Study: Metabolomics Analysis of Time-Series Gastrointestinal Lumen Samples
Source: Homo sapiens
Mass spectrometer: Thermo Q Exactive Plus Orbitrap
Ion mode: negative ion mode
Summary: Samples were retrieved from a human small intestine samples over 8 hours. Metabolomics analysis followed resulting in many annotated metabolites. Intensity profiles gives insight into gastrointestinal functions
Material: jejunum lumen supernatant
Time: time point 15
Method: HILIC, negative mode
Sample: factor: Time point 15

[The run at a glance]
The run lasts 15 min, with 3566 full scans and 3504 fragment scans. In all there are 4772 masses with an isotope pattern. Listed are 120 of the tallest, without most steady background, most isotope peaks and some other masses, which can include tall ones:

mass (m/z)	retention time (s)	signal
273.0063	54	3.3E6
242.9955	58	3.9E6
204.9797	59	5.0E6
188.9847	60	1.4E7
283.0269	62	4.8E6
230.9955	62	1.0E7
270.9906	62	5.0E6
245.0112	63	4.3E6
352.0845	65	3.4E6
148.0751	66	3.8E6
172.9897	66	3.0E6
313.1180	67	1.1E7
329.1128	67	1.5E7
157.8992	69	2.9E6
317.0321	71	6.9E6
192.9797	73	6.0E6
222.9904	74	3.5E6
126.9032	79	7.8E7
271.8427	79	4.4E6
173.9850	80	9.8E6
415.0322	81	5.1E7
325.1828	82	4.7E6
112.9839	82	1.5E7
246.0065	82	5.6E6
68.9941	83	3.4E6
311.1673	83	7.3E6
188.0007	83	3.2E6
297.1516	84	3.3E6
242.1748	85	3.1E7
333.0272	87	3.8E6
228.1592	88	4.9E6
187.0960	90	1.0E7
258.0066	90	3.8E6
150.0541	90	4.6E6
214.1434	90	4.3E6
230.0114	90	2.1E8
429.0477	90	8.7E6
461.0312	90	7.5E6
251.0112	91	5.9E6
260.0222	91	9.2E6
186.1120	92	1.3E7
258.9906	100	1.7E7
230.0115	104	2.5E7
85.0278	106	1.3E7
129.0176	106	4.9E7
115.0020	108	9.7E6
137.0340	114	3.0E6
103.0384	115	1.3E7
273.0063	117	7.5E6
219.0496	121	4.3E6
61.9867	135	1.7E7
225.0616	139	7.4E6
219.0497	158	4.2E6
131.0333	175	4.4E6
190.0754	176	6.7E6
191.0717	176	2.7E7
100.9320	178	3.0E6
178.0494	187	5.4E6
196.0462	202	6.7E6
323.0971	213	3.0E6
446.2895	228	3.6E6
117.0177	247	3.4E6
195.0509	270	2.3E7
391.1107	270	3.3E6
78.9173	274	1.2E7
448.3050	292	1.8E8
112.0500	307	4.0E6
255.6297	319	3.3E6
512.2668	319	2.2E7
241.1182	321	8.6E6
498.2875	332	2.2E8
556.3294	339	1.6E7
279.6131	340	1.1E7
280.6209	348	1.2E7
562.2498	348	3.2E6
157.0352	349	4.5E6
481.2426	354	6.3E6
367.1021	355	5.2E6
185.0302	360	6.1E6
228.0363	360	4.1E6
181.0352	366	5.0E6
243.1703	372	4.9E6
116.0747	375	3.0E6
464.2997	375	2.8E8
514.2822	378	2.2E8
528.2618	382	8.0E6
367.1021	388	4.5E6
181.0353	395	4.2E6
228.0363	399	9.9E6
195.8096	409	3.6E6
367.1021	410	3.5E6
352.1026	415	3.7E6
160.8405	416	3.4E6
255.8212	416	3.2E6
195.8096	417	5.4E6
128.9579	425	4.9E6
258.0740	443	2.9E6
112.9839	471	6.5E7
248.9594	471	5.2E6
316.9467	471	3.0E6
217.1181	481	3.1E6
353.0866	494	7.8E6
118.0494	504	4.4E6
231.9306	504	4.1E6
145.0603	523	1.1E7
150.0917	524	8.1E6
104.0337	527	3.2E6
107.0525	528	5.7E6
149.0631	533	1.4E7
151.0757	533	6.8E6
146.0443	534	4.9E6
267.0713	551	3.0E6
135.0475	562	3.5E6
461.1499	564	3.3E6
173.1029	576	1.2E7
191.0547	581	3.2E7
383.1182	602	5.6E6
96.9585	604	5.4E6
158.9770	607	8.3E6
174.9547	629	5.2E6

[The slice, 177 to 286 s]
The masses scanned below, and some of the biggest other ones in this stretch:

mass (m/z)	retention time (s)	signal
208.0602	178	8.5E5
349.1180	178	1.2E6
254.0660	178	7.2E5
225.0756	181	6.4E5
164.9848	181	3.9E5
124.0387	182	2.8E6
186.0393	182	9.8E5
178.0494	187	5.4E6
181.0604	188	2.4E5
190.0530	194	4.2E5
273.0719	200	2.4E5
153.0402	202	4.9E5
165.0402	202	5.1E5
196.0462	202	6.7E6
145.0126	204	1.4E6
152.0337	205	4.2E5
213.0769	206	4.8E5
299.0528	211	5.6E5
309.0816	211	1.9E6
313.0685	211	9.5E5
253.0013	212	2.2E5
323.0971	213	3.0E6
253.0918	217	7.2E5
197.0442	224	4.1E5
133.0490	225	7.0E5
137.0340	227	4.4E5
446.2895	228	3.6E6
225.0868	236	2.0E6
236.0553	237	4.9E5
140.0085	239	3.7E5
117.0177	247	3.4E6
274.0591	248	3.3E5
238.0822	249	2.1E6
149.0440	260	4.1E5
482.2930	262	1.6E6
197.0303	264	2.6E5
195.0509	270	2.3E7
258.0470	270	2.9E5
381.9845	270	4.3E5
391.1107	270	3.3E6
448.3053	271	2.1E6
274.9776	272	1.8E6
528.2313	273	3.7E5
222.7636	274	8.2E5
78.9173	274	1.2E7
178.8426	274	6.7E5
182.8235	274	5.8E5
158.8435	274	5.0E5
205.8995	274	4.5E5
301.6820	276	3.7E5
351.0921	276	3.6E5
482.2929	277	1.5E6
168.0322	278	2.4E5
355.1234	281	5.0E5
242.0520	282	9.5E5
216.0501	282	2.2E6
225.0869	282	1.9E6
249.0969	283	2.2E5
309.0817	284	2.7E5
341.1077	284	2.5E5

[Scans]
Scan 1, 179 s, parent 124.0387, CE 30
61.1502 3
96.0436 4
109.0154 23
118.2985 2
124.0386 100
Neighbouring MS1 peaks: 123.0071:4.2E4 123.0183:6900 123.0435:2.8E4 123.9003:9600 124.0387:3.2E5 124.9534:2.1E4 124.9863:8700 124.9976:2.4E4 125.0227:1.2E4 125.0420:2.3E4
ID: Ion C6H6NO2-, likely [M-H]- of C6H7NO2; structure open. Estimated probability 0.86.
Peak formulas, by exact mass: 96.0436 C5H6NO- (CO lost); 109.0154 C5H3NO2-•; 124.0386 precursor

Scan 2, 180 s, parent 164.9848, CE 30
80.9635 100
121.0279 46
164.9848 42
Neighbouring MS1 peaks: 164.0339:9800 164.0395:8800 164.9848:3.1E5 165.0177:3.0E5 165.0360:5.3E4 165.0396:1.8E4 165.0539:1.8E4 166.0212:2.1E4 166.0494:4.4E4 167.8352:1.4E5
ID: Ion C4H5O5S-, likely [M-H]- of C4H6O5S; structure open. A better scan would help confirm this. Estimated probability 0.90. The spectrum may be mixed.
Structure candidates for C4H6O5S [M-H]-, most likely first: 5-oxooxolane-3-sulfonic acid, O=C1CC(S(=O)(=O)O)CO1, p=16%; 5-oxooxolane-2-sulfonic acid, O=C1CCC(S(=O)(=O)O)O1, p=8%; 2-oxooxolane-3-sulfonic acid, O=C1OCCC1S(=O)(=O)O, p=4%; not listed, p=72%
Peak formulas, by exact mass: 80.9635 HO3S- (C4H4O2 lost); 164.9848 precursor

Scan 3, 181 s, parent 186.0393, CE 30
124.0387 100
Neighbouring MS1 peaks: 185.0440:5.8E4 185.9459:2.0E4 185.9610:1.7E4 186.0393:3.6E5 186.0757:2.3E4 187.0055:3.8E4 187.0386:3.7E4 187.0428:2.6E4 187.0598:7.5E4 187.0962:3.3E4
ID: Best ion formula, uncertain: C7H8NO5-. A better scan would help confirm this. Estimated probability 0.83.
Peak formulas, by exact mass: 124.0387 C6H6NO2- (CH2O3 lost)

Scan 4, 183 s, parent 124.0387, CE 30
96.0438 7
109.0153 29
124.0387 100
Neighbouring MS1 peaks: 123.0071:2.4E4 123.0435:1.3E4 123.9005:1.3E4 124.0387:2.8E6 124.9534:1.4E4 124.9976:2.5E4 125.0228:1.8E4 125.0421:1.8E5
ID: Ion C6H6NO2-, likely [M-H]- of C6H7NO2; structure open. Estimated probability 0.86.
Peak formulas, by exact mass: 96.0438 C5H6NO- (CO lost); 109.0153 C5H3NO2-•; 124.0387 precursor

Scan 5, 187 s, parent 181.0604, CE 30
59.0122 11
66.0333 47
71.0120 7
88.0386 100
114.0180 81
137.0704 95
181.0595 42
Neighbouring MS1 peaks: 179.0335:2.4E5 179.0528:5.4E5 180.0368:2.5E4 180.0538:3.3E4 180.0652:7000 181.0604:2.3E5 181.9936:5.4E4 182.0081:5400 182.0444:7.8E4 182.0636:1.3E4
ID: Best ion formula, uncertain: C8H9N2O3-. Another ion of the same compound would help confirm this. Estimated probability 0.62.
Peak formulas, by exact mass: 66.0333 C4H4N- (C4H5NO3 lost); 88.0386 C3H6NO2- (C5H3NO lost); 114.0180 C4H4NO3- (C4H5N lost); 137.0704 C7H9N2O- (CO2 lost); 181.0595 precursor

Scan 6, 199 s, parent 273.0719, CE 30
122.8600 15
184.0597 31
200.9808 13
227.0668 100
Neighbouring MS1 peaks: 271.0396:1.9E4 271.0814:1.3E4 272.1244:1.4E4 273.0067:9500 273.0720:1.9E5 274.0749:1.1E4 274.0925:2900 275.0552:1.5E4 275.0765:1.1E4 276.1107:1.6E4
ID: Best ion formula, uncertain: C10H13N2O7-.

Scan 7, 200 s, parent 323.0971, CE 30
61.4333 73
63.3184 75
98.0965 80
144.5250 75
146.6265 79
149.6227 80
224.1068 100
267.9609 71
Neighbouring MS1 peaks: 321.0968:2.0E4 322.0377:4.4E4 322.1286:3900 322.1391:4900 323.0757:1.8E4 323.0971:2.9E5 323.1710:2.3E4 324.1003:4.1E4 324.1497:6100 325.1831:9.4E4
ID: Best ion formula, uncertain: C12H19O10-. A better scan would help confirm this. Much of the strong signal is not assigned to this ion.

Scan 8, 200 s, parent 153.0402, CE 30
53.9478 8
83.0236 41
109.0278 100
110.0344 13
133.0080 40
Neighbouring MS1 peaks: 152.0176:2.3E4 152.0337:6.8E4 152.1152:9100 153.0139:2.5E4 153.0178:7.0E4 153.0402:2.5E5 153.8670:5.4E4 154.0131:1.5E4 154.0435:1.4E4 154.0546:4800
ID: Mass differences fit HNCO to 110.0344. Fragments with one fitting formula: 110.0344 C4H4N3O-, 83.0236 C3H3N2O-.

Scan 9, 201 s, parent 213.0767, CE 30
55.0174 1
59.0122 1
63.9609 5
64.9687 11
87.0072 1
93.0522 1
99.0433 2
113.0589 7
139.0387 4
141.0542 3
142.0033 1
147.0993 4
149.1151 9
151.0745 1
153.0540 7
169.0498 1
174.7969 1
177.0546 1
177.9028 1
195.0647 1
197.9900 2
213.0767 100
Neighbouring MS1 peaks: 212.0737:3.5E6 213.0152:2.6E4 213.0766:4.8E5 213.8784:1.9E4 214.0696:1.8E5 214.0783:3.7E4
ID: Mass differences fit H2O to 195.0647, C2H4O2 to 153.0540. Fragments with one fitting formula: 139.0387 C7H7O3-, 87.0072 C3H3O3-.

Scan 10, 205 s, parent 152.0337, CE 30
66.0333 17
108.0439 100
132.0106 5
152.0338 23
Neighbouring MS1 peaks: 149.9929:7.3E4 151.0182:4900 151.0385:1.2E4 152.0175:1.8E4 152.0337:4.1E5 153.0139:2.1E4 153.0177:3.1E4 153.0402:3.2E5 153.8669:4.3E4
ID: Ion C7H6NO3-, likely [M-H]- of C7H7NO3; structure open. Estimated probability 0.90.
Structure candidates for C7H7NO3 [M-H]-, most likely first: 4-aminosalicylic acid, Nc1ccc(C(=O)O)c(O)c1, p=14%; 3-amino-5-hydroxybenzoic acid, Nc1cc(O)cc(C(=O)O)c1, p=9%; 5-acetyl-1H-pyrrole-3-carboxylic acid, CC(=O)c1cc(C(=O)O)c[nH]1, p=7%; 7-oxo-1-azabicyclo[3.2.0]hept-2-ene-2-carboxylic acid, O=C(O)C1=CCC2CC(=O)N12, p=4%; CC(=O)c1c[nH]cc1C(=O)O (in silico), p=3%; not listed, p=63%
Peak formulas, by exact mass: 66.0333 C4H4N- (C3H2O3 lost); 108.0439 C6H6NO- (CO2 lost); 152.0338 precursor

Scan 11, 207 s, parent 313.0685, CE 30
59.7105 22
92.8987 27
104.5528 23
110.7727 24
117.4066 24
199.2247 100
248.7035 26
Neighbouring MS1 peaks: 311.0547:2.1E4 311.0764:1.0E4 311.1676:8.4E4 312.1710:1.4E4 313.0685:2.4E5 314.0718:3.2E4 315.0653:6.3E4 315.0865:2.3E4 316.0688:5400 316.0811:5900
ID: Best ion formula, uncertain: C11H18ClO8-. Another ion of the same compound would help confirm this. Much of the strong signal is not assigned to this ion.

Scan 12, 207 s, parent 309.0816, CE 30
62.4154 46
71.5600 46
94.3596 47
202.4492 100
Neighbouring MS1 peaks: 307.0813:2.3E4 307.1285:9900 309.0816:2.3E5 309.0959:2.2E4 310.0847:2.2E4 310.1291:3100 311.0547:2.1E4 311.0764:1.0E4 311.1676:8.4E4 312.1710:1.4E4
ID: Comes out with scan 7, and the two masses fit one molecule, C10H16O8, as [M+CH3COO]- there and [M+HCOO]- here. So this ion is probably C11H17O10-.

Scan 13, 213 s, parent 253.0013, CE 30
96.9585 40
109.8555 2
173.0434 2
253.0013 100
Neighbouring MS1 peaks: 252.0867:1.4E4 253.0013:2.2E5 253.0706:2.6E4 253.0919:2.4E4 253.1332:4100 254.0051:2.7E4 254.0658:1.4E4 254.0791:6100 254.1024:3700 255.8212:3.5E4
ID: Ion C7H9O8S-, likely [M-H]- of C7H10O8S; structure open. Estimated probability 0.73.
Structure candidates for C7H10O8S [M-H]-, most likely first: CC1OC(C(=O)O)=CC(O)C1OS(=O)(=O)O, p=35%; 4-hydroxy-3-methylidene-5-sulfooxyoxane-2-carboxylic acid, C=C1C(C(=O)O)OCC(OS(=O)(=O)O)C1O, p=14%; 3,4-dihydroxy-5-(sulfooxy)cyclohex-1-ene-1-carboxylic acid, O=C(O)C1=CC(O)C(O)C(OS(=O)(=O)O)C1, p=9%; 3,5-dihydroxy-4-(sulfooxy)cyclohex-1-ene-1-carboxylic acid, O=C(O)C1=CC(O)C(OS(=O)(=O)O)C(O)C1, p=9%; not listed, p=33%
Peak formulas, by exact mass: 96.9585 HO4S- (C7H8O4 lost); 173.0434 C7H9O5- (SO3 lost); 253.0013 precursor

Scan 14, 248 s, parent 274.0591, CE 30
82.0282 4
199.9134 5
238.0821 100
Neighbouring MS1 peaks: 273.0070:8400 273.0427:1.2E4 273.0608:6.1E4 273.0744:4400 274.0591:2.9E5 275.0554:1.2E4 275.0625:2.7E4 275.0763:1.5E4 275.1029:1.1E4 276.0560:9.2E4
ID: Tentatively N-(2,6-dioxopiperidin-3-yl)-5-oxopyrrolidine-2-carboxamide, O=C1CCC(NC(=O)C2CCC(=O)N2)C(=O)N1 or a related isomer (C10H13N3O4, [M+Cl]-). Estimated probability 0.62. Class: Carboxylic acids and derivatives.
Peak formulas, by exact mass: 82.0282 C4H4NO- (C6H9ClN2O3 lost); 238.0821 C10H12N3O4- (HCl lost)

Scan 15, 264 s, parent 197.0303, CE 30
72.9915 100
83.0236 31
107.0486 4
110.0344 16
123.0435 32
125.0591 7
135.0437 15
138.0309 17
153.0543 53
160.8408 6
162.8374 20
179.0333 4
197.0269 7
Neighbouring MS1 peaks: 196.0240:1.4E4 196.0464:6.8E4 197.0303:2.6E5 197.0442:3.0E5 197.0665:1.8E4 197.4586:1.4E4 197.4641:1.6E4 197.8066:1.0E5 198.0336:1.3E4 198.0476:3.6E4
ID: Fragments with one fitting formula: 110.0344 C4H4N3O-, 83.0236 C3H3N2O-. The spectrum may be mixed.

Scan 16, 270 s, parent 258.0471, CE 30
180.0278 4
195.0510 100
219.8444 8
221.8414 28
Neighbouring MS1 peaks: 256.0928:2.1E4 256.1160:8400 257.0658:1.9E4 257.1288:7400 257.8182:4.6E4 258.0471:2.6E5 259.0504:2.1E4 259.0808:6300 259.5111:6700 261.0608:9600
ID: Not annotated.

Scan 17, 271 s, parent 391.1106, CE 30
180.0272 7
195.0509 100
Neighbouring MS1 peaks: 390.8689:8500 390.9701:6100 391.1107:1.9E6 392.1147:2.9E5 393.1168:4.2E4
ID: Best ion formula, uncertain: C14H15N8O6-. Estimated probability 0.81.
Peak formulas, by exact mass: 195.0509 C7H7N4O3- (C7H8N4O3 lost)

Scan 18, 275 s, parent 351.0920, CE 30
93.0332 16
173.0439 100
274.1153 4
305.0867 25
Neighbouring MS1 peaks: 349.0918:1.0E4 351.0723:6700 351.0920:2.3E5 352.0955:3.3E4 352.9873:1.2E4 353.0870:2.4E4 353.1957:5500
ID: Best ion formula, uncertain: C13H19O11-. Estimated probability 0.64.
Peak formulas, by exact mass: 93.0332 C6H5O-; 173.0439 C7H9O5- (C6H10O6 lost)

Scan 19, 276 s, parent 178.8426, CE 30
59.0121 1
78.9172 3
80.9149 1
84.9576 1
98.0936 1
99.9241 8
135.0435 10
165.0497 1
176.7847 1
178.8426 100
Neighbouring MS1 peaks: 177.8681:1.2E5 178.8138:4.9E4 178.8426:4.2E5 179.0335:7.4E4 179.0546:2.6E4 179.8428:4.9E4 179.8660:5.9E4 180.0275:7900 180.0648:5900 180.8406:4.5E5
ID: Likely inorganic or metal-containing ion. Estimated probability 0.80.

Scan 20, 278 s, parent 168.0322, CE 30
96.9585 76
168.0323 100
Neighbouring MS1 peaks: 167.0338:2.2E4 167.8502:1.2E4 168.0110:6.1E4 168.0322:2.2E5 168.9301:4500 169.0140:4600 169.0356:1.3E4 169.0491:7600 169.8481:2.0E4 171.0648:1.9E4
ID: Ion C4H10NO4S-, likely [M-H]- of C4H11NO4S; structure open. Estimated probability 0.92. Class: Organic sulfuric acids and derivatives. A better scan would help confirm this.
Peak formulas, by exact mass: 96.9585 HO4S- (C4H9N lost); 168.0323 precursor

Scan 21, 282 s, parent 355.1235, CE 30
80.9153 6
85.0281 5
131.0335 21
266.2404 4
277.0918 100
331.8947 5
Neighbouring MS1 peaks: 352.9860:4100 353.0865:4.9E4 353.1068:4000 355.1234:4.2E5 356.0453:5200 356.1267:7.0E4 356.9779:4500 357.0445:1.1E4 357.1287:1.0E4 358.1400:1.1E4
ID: Formula candidates: C14H19N4O7-, score 0.10.

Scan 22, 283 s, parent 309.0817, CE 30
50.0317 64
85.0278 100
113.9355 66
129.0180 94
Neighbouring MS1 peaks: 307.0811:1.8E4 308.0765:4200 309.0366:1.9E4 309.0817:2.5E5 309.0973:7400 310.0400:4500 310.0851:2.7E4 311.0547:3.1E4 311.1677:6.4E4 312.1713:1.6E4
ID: Best ion formula, uncertain: C11H17O10-. Estimated probability 0.81.
Peak formulas, by exact mass: 85.0278 C4H5O2-; 129.0180 C5H5O4- (C6H12O6 lost)

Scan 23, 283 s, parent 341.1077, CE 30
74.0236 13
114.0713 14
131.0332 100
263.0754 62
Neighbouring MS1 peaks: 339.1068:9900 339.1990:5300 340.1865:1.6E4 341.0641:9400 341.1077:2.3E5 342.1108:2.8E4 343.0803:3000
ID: Best ion formula, uncertain: C12H21O11-. Estimated probability 0.84.
Structure candidates, most likely first: OCC1OC(O)C(O)(C2(O)C(CO)OCC(O)C2O)C(O)C1O as [M-H]-, p=7%; COC1OC(CO)C(O)C1OC1OC(CO)C(O)C1O as [M+HCOO]-, p=5%; COC(=O)C1(OC)CC(O)C(O)C(C(O)C(O)CO)O1 as [M+HCOO]-, p=3%; not listed, p=85%
Peak formulas, by exact mass: 131.0332 C5H7O4-; 263.0754 C10H15O8- (C2H6O3 lost)

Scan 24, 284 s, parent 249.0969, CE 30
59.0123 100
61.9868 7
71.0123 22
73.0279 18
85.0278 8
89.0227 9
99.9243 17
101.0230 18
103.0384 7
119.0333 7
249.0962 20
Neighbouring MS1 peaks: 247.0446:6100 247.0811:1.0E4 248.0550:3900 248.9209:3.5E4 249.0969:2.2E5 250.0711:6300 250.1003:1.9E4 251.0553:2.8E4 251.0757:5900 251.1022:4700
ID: Ion C10H17O7-, likely [M-H]- of C10H18O7; structure open. Estimated probability 0.85.
Structure candidates for C10H18O7 [M-H]-, most likely first: CC(CC(=O)O)OC1OC(C)C(O)C(O)C1O, p=43%; CC1OC(OCCCC(=O)O)C(O)C(O)C1O (in silico), p=4%; not listed, p=53%
Peak formulas, by exact mass: 59.0123 C2H3O2- (C8H14O5 lost); 71.0123 C3H3O2- (C7H14O5 lost); 73.0279 C3H5O2- (C7H12O5 lost); 85.0278 C4H5O2- (C6H12O5 lost); 89.0227 C3H5O3- (C7H12O4 lost); 101.0230 C4H5O3- (C6H12O4 lost); 103.0384 C4H7O3- (C6H10O4 lost); 119.0333 C4H7O4- (C6H10O3 lost); 249.0962 precursor

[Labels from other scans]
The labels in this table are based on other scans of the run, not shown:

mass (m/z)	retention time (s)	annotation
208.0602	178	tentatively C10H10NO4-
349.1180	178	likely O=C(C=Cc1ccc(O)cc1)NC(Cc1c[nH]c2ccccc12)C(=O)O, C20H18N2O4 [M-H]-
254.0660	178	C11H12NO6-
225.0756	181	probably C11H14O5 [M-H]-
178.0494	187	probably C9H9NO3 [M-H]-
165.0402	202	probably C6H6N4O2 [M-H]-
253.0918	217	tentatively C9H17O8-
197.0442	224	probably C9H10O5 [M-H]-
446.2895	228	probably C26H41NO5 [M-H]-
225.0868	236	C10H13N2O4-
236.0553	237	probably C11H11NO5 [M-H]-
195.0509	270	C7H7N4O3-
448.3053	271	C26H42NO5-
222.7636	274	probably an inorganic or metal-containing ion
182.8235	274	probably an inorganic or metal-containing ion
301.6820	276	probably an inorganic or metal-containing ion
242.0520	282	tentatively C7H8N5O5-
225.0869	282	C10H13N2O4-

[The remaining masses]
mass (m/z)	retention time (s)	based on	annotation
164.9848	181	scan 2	probably C4H6O5S [M-H]- (the spectrum may be mixed)
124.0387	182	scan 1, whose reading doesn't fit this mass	unassigned
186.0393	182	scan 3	tentatively C7H8NO5-
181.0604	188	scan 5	tentatively C8H9N2O3-
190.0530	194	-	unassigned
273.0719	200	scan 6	tentatively C10H13N2O7-
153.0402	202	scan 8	unassigned
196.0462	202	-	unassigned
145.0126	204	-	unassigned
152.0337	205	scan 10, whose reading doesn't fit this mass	unassigned
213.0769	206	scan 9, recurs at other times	unassigned (perhaps background, or a peak's tail)
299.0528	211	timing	probably [M+Cl]- of the molecule that gives 323.0971 (tentatively C10H16O8)
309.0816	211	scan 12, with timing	probably [M+HCOO]- of the molecule that gives 323.0971 (tentatively C10H16O8)
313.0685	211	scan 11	tentatively C11H18ClO8- (the spectrum may be mixed)
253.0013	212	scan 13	probably C7H10O8S [M-H]-
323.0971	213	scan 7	tentatively C12H19O10- (the spectrum may be mixed), which with 309.0816 and 299.0528 fits [M+CH3COO]- of C10H16O8
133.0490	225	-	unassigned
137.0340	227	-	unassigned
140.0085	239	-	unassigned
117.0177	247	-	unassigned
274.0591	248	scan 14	tentatively N-(2,6-dioxopiperidin-3-yl)-5-oxopyrrolidine-2-carboxamide or an isomer, C10H13N3O4 [M+Cl]-
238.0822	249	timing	probably [M-H]- of the molecule that gives 274.0591 (C10H13N3O4)
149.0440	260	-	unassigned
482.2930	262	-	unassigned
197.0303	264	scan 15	unassigned
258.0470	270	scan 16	unassigned
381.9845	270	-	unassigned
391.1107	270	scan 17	tentatively C14H15N8O6-
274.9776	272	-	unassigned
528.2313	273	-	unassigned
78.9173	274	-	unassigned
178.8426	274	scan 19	probably an inorganic or metal-containing ion
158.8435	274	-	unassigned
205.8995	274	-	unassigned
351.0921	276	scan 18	tentatively C13H19O11-
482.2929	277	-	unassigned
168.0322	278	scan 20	probably C4H11NO4S [M-H]-
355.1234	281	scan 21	unassigned
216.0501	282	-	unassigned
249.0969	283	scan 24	probably C10H18O7 [M-H]-
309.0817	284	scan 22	tentatively C11H17O10-
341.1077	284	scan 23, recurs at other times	tentatively C12H21O11- (perhaps background, or a peak's tail)

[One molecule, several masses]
- At 213 s, 3 masses probably come from one molecule, C10H16O8: 323.0971 [M+CH3COO]-, 309.0816 [M+HCOO]- and 299.0528 [M+Cl]-.
- At 248 s, 2 masses probably come from one molecule, tentatively N-(2,6-dioxopiperidin-3-yl)-5-oxopyrrolidine-2-carboxamide or an isomer (C10H13N3O4): 274.0591 [M+Cl]- and 238.0822 [M-H]-.